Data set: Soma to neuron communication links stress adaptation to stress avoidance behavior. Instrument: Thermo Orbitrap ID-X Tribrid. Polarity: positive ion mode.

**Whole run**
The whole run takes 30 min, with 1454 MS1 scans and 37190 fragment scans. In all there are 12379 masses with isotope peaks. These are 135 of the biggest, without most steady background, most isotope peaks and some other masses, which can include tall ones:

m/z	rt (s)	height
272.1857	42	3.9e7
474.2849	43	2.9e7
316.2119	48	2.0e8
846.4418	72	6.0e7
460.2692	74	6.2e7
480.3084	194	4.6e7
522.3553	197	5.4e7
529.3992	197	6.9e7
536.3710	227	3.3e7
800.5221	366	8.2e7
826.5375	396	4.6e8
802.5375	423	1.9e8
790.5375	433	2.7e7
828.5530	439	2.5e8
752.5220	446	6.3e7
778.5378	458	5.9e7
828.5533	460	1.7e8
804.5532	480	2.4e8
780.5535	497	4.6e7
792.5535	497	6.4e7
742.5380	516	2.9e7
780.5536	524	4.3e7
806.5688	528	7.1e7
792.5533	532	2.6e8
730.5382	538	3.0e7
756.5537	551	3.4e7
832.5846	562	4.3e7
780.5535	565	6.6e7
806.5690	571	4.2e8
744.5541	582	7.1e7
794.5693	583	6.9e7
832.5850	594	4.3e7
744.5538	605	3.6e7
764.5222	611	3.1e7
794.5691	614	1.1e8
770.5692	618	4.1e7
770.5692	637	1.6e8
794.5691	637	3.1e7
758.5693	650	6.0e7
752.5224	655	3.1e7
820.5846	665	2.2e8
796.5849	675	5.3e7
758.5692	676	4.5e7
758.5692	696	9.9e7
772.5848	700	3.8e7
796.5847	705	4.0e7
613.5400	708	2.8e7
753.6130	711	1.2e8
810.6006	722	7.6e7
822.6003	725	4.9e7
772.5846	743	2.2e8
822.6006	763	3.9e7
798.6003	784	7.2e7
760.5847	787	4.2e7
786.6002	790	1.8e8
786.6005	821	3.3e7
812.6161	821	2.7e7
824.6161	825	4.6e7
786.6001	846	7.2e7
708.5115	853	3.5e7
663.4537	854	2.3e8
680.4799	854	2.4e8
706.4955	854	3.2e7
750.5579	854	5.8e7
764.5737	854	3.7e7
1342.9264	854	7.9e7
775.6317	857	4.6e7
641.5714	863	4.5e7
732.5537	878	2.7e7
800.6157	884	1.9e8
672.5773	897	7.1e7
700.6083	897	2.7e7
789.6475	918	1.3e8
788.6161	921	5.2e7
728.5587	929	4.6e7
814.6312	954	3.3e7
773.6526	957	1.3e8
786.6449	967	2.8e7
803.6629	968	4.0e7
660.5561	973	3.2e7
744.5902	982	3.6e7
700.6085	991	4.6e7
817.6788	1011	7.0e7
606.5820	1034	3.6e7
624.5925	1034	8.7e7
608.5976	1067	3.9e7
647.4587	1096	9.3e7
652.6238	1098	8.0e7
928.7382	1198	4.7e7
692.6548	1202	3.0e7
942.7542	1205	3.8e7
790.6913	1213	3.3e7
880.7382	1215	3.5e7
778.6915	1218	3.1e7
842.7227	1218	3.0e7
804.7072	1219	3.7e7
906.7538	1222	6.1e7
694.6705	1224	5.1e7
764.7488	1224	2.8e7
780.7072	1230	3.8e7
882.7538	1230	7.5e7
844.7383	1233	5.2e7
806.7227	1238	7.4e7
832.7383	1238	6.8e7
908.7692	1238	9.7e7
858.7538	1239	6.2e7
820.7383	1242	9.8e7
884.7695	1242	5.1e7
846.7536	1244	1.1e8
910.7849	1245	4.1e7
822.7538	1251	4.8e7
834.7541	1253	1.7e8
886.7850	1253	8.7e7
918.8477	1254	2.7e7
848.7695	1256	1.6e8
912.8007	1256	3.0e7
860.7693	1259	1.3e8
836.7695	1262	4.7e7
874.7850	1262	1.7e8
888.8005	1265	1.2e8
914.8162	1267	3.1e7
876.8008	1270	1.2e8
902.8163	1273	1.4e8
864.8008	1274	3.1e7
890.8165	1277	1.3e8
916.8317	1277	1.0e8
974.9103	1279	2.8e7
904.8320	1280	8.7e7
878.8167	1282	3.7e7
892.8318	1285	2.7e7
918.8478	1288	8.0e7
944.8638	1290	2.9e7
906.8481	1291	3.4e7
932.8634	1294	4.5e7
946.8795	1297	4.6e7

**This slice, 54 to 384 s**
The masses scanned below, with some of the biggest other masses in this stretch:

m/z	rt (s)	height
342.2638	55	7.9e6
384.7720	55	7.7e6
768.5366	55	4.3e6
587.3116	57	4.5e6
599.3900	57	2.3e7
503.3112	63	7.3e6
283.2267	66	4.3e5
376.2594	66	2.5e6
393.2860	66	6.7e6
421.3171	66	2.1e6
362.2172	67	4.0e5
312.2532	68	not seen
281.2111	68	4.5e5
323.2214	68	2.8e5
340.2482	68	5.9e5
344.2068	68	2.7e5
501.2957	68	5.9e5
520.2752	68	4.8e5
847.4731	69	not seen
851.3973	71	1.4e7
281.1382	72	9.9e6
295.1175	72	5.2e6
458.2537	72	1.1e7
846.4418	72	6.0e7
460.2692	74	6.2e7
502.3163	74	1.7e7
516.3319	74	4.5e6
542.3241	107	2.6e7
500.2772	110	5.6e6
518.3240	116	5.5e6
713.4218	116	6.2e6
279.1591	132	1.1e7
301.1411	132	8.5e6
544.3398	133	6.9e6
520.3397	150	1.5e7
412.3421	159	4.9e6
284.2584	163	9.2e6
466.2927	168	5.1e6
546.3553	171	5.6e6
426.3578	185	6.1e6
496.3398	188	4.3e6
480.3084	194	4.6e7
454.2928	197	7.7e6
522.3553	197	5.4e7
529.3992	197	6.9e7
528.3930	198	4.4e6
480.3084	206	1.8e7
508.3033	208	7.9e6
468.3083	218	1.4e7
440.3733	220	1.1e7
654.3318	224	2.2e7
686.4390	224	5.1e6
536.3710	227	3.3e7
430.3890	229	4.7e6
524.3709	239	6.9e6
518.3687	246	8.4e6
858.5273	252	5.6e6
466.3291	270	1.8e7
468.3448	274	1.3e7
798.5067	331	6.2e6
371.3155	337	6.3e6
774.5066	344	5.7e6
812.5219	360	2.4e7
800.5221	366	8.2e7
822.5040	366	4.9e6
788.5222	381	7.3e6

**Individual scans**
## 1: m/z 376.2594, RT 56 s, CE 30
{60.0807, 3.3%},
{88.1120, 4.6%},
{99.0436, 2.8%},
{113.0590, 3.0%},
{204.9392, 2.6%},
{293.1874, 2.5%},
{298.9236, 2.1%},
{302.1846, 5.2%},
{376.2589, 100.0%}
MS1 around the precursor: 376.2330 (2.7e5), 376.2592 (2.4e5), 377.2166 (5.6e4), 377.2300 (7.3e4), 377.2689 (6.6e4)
Best ion formula, uncertain: C21H34N3O3+. This ion alone may not settle the call. Confidence 0.88. The spectrum may be mixed.
Peaks:
60.0807 C3H10N+
88.1120 C5H14N+
99.0436 C5H7O2+
113.0590 C6H9O2+
293.1874 C19H23N3+•
376.2589 C21H34N3O3+ (precursor)

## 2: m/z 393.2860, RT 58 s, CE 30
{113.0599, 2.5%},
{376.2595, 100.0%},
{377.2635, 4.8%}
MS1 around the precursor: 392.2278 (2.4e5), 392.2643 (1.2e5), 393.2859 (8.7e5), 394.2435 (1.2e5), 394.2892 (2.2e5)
Best ion formula, uncertain: C21H37N4O3+. Confidence 0.85.
Peaks:
376.2595 C21H34N3O3+ (loss of NH3)

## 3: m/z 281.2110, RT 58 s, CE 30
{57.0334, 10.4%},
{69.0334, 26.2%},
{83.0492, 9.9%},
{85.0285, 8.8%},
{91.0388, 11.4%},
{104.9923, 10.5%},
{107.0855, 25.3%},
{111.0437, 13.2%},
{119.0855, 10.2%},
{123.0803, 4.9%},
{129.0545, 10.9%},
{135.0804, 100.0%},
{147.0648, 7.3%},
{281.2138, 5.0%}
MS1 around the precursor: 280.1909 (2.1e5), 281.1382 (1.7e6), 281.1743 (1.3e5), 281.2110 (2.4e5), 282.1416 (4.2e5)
Best ion formula, uncertain: C17H29O3+. Confidence 0.74. The spectrum may be mixed.
Peaks:
57.0334 C3H5O+
69.0334 C4H5O+
83.0492 C5H7O+
85.0285 C4H5O2+
91.0388 C3H7O3+
107.0855 C8H11+
111.0437 C6H7O2+
119.0855 C9H11+
123.0803 C8H11O+
129.0545 C6H9O3+
135.0804 C9H11O+
281.2138 C17H29O3+ (precursor)
Chance of each structure for C17H28O3 [M+H]+:
Dihydropanaxacol, CCCCCCCC(O)C(O)CC#CC#CC(O)CC (0.12)
not listed (0.88)

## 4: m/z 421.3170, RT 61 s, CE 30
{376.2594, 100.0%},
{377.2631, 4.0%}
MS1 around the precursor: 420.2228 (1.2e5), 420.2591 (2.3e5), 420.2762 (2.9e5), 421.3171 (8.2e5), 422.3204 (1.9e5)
Best ion formula, uncertain: C23H41N4O3+. Confidence 0.51.
Peaks:
376.2594 C21H34N3O3+ (loss of C2H7N)

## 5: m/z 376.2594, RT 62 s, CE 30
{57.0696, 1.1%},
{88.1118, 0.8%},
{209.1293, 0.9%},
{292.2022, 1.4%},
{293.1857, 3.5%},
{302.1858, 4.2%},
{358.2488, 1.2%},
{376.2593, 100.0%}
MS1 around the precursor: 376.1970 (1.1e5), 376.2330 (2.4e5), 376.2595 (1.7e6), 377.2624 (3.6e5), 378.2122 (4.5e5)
Elutes with scan 2, whose fragments include this mass, so it may be a piece formed before the scan. Without that clue: Ion formula C21H34N3O3+; adduct and structure open. Confidence 0.93. Likely class: Benzene and substituted derivatives.
Peaks:
57.0696 C4H9+
88.1118 C5H14N+
292.2022 C16H26N3O2+ (loss of C5H8O)
293.1857 C16H25N2O3+ (loss of C5H9N)
302.1858 C17H24N3O2+ (loss of C4H10O)
358.2488 C21H32N3O2+ (loss of H2O)
376.2593 C21H34N3O3+ (precursor)

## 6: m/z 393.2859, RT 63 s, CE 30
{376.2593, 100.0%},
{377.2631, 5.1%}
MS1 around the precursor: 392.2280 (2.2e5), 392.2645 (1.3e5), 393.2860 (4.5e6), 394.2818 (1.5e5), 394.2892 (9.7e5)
Best ion formula, uncertain: C21H37N4O3+. Confidence 0.60.
Peaks:
376.2593 C21H34N3O3+ (loss of NH3)
Chance of each structure for C21H33N3O3 [M+NH4]+:
CC(C)(C)C(=O)Nc1cc(NC(=O)C(C)(C)C)cc(NC(=O)C(C)(C)C)c1 (0.46)
not listed (0.54)

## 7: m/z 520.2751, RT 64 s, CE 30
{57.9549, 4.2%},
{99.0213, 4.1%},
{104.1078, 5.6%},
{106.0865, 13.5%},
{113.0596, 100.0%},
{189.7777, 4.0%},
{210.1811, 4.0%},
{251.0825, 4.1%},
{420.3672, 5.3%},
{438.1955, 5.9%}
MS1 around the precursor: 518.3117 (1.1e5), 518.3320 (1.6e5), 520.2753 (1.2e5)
Low-mass fragments fit 113.0596 C6H9O2+, 106.0865 C4H12NO2+.

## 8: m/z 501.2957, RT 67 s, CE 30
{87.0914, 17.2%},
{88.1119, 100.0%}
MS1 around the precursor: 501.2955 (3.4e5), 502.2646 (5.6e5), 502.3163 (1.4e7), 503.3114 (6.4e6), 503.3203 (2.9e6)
Low-mass fragments fit 88.1119 C5H14N+, 87.0914 C4H11N2+.

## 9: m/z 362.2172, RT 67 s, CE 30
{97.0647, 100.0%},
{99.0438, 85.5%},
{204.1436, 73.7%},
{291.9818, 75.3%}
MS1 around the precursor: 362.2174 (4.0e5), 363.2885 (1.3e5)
Ion formula C17H32NO7+; adduct and structure open. A better scan would help confirm this. Confidence 0.95.
Peaks:
97.0647 C6H9O+
99.0438 C5H7O2+
Chance of each structure for C17H28O7 [M+NH4]+:
[6-oxo-6-(2-prop-2-enoyloxyethoxy)hexyl] 6-hydroxyhexanoate, C=CC(=O)OCCOC(=O)CCCCCOC(=O)CCCCCO (0.10)
C=CC(=O)OCCCOC(C1COC(C)(C)O1)C1COC(C)(C)O1 (0.04)
not listed (0.86)

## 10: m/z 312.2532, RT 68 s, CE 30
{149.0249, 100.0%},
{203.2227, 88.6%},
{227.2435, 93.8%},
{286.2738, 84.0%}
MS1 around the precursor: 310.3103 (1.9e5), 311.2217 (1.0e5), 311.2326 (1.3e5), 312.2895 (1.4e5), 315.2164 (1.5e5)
Best ion formula, uncertain: C18H34NO3+. This ion alone may not settle the call.

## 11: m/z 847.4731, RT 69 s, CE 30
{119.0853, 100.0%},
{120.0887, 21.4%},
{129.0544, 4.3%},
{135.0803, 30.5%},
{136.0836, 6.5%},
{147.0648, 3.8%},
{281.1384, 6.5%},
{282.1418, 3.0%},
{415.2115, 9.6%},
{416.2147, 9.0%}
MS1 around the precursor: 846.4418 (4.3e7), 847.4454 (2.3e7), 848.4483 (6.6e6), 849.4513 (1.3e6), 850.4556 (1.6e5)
Low-mass fragments fit 135.0803 C9H11O+, 119.0853 C9H11+.

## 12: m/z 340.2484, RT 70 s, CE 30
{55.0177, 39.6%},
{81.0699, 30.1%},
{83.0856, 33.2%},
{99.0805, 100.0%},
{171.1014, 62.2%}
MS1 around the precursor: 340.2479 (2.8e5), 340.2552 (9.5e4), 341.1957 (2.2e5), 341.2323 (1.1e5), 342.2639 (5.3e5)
Ion formula C19H34NO4+; adduct and structure open. Confidence 0.96.
Peaks:
55.0177 C3H3O+
81.0699 C6H9+
83.0856 C6H11+
99.0805 C6H11O+
171.1014 C9H15O3+

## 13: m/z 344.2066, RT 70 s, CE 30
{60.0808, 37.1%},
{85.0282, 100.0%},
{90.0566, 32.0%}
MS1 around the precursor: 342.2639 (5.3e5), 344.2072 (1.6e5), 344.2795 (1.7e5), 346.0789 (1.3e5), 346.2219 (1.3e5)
Ion formula C17H30NO6+; adduct and structure open. Confidence 0.91. Likely class: Fatty Acyls.
Peaks:
60.0808 C3H10N+
85.0282 C4H5O2+

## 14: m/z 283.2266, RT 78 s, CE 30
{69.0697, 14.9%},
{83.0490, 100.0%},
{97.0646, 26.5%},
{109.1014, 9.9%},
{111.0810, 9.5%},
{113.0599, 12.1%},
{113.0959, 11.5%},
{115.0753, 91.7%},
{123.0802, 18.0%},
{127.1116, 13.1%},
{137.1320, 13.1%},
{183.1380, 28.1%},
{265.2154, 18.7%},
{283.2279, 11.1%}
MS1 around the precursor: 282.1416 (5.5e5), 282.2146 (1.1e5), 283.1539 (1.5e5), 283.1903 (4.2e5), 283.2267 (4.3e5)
Best ion formula, uncertain: C17H31O3+. Confidence 0.76. The spectrum may be mixed.
Peaks:
69.0697 C5H9+
83.0490 C5H7O+
97.0646 C6H9O+
109.1014 C8H13+
111.0810 C7H11O+
113.0599 C6H9O2+
113.0959 C7H13O+
115.0753 C6H11O2+
123.0802 C8H11O+
127.1116 C8H15O+
137.1320 C10H17+
183.1380 C11H19O2+
265.2154 C17H29O2+ (loss of H2O)
283.2279 C17H31O3+ (precursor)

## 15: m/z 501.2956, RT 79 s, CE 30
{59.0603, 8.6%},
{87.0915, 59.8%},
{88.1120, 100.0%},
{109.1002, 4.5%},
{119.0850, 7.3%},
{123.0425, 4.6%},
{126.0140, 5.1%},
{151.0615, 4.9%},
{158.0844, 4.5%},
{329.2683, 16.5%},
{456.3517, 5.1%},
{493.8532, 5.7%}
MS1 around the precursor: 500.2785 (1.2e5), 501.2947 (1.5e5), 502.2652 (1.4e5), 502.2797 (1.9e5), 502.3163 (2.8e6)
Low-mass fragments fit 119.0850 C9H11+, 88.1120 C5H14N+, 87.0915 C4H11N2+, 59.0603 C2H7N2+.

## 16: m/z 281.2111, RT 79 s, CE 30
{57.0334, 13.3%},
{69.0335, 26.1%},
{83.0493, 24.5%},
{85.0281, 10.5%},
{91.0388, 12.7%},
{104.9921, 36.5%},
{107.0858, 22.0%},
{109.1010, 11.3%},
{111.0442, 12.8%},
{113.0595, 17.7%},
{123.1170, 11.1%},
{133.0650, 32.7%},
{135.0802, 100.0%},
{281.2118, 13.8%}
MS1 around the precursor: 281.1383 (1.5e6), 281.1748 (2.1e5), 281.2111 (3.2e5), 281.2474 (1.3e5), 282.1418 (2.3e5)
Best ion formula, uncertain: C17H29O3+. Confidence 0.85. The spectrum may be mixed.
Peaks:
57.0334 C3H5O+
69.0335 C4H5O+
83.0493 C5H7O+
85.0281 C4H5O2+
91.0388 C3H7O3+
107.0858 C8H11+
109.1010 C8H13+
111.0442 C6H7O2+
113.0595 C6H9O2+
123.1170 C9H15+
133.0650 C9H9O+
135.0802 C9H11O+
281.2118 C17H29O3+ (precursor)

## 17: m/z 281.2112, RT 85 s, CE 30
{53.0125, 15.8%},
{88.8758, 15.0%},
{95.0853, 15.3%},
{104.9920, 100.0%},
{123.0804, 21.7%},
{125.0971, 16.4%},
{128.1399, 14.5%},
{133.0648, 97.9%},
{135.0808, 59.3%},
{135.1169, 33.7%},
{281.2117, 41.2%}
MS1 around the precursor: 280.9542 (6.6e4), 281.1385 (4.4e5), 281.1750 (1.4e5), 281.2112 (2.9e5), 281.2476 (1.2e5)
Ion C17H29O3+, likely [M+H]+ of C17H28O3; structure open. Confidence 0.79. The spectrum may be mixed.
Peaks:
95.0853 C7H11+
123.0804 C8H11O+
133.0648 C9H9O+
135.0808 C9H11O+
135.1169 C10H15+
281.2117 C17H29O3+ (precursor)

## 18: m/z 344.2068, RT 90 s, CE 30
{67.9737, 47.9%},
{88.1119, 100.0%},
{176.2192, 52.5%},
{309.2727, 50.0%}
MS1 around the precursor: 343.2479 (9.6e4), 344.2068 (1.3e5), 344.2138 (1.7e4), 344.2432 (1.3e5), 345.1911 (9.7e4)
Best ion formula, uncertain: C17H30NO6+. A better scan would help confirm this. Much of the strong signal is not assigned to this ion. The spectrum may be mixed.

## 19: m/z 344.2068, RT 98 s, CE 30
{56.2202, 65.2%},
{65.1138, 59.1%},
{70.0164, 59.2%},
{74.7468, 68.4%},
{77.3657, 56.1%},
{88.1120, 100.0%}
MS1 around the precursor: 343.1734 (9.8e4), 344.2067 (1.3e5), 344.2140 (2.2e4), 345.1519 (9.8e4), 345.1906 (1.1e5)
Best ion formula, uncertain: C17H30NO6+. A better scan would help confirm this. Much of the strong signal is not assigned to this ion. The spectrum may be mixed.

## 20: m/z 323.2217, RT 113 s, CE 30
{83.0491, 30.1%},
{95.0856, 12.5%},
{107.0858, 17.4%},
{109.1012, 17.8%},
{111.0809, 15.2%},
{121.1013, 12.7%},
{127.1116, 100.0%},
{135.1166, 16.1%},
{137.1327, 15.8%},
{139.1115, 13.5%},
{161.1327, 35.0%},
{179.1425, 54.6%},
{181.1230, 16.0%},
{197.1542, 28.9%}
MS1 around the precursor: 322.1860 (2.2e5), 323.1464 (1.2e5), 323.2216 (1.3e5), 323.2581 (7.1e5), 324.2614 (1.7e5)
Ion formula C19H31O4+; adduct and structure open. Confidence 0.92.
Peaks:
83.0491 C5H7O+
95.0856 C7H11+
107.0858 C8H11+
109.1012 C8H13+
111.0809 C7H11O+
121.1013 C9H13+
127.1116 C8H15O+
135.1166 C10H15+
137.1327 C10H17+
139.1115 C9H15O+
161.1327 C12H17+
179.1425 C12H19O+
181.1230 C11H17O2+
197.1542 C12H21O2+

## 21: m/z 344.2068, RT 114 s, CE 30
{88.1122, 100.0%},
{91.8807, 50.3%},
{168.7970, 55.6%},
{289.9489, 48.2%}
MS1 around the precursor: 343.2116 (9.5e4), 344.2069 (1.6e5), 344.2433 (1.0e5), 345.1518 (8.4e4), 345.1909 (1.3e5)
Best ion formula, uncertain: C17H30NO6+. This ion alone may not settle the call. Much of the strong signal is not assigned to this ion. The spectrum may be mixed.

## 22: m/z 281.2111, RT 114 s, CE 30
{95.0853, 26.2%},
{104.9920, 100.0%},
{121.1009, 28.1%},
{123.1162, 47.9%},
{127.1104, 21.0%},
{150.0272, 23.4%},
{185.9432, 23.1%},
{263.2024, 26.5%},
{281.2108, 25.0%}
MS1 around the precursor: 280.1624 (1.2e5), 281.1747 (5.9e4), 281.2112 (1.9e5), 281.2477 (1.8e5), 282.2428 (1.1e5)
Low-mass fragments fit 123.1162 C9H15+, 121.1009 C9H13+, 95.0853 C7H11+. The spectrum may be mixed.

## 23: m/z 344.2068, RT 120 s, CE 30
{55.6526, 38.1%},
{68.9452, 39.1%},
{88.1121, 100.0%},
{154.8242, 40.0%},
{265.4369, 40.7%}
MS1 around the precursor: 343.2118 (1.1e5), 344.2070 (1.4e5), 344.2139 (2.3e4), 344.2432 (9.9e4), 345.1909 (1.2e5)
Best ion formula, uncertain: C17H30NO6+. This ion alone may not settle the call. Much of the strong signal is not assigned to this ion. The spectrum may be mixed.

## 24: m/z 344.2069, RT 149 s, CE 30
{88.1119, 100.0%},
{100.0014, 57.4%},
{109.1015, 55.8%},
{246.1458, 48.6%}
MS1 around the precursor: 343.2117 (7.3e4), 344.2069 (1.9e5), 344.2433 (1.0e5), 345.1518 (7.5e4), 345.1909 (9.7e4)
Best ion formula, uncertain: C17H30NO6+. This ion alone may not settle the call. Confidence 0.61.
Peaks:
88.1119 C5H14N+
109.1015 C8H13+

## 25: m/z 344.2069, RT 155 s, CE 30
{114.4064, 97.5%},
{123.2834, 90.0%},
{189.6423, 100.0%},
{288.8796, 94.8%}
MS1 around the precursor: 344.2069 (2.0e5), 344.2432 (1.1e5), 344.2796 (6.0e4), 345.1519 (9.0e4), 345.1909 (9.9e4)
Best ion formula, uncertain: C17H30NO6+. This ion alone may not settle the call. Much of the strong signal is not assigned to this ion. The spectrum may be mixed.

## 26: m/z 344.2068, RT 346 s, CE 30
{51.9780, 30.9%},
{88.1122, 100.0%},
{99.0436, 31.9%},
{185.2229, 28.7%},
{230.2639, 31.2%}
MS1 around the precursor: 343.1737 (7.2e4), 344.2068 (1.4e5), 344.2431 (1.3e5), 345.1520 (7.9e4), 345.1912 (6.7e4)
Best ion formula, uncertain: C17H30NO6+. A better scan would help confirm this. Confidence 0.84. The spectrum may be mixed.
Peaks:
88.1122 C5H14N+
99.0436 C5H7O2+

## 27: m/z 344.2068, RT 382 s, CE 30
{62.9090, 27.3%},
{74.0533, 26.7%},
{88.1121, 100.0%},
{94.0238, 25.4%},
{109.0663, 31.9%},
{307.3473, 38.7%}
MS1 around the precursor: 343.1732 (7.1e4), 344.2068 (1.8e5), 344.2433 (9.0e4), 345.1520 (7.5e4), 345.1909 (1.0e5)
Best ion formula, uncertain: C17H30NO6+. This ion alone may not settle the call. The spectrum may be mixed.

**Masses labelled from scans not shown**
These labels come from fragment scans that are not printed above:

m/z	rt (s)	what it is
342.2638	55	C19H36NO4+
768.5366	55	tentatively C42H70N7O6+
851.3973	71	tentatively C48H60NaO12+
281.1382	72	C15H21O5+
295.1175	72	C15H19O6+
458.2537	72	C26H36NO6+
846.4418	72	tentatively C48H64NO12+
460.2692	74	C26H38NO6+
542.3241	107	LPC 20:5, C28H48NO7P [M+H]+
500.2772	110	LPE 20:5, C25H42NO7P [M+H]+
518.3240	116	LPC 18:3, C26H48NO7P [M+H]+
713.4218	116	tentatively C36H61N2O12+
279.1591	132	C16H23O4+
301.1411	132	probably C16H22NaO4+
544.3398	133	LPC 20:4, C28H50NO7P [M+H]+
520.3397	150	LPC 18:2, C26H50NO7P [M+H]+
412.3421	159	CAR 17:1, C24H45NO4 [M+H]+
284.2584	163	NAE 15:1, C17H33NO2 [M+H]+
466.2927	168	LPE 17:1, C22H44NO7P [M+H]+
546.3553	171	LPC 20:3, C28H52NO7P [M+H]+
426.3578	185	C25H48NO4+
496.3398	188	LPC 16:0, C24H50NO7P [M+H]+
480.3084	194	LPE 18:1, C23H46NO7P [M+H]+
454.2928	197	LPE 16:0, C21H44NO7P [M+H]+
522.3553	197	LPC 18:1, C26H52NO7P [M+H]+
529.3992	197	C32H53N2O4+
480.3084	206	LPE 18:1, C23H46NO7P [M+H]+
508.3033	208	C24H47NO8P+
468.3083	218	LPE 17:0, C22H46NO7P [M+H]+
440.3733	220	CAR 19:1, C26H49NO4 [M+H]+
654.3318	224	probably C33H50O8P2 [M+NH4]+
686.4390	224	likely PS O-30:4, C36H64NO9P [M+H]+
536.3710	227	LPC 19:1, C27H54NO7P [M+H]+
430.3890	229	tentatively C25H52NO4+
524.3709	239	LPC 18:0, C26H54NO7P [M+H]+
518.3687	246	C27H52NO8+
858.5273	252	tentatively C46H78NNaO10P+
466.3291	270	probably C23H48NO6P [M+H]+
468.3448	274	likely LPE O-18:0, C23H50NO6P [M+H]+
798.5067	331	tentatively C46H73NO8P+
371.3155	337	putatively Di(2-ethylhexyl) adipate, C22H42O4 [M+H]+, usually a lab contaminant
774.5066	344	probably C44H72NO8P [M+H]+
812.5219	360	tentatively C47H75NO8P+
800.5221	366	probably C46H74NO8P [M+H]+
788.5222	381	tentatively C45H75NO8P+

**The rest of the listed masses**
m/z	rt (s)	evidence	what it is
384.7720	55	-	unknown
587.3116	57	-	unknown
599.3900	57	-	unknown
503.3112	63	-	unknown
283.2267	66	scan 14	tentatively C17H31O3+ (the spectrum may be mixed)
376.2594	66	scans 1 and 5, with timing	C21H34N3O3+, probably an in-source fragment of the molecule that gives 393.2860 (tentatively C21H37N4O3+)
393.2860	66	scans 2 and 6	tentatively C21H37N4O3+
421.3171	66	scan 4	tentatively C23H41N4O3+
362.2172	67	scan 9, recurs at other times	probably C17H32NO7+ (perhaps background, or a peak's tail)
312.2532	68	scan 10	tentatively C18H34NO3+ (not in the survey scan, so doubtful)
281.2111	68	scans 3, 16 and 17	probably C17H28O3 [M+H]+ (the spectrum may be mixed)
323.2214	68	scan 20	C19H31O4+
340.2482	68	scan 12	C19H34NO4+
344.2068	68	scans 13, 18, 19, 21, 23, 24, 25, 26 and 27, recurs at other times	C17H30NO6+ (perhaps background, or a peak's tail)
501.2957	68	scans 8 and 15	unknown
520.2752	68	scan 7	unknown
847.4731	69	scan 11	unknown
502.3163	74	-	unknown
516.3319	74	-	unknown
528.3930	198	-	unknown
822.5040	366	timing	probably [M+Na]+ of the molecule that gives 800.5221 (C46H74NO8P)

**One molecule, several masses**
- At 366 s, 2 masses probably come from one molecule, C46H74NO8P: 800.5221 [M+H]+ and 822.5040 [M+Na]+.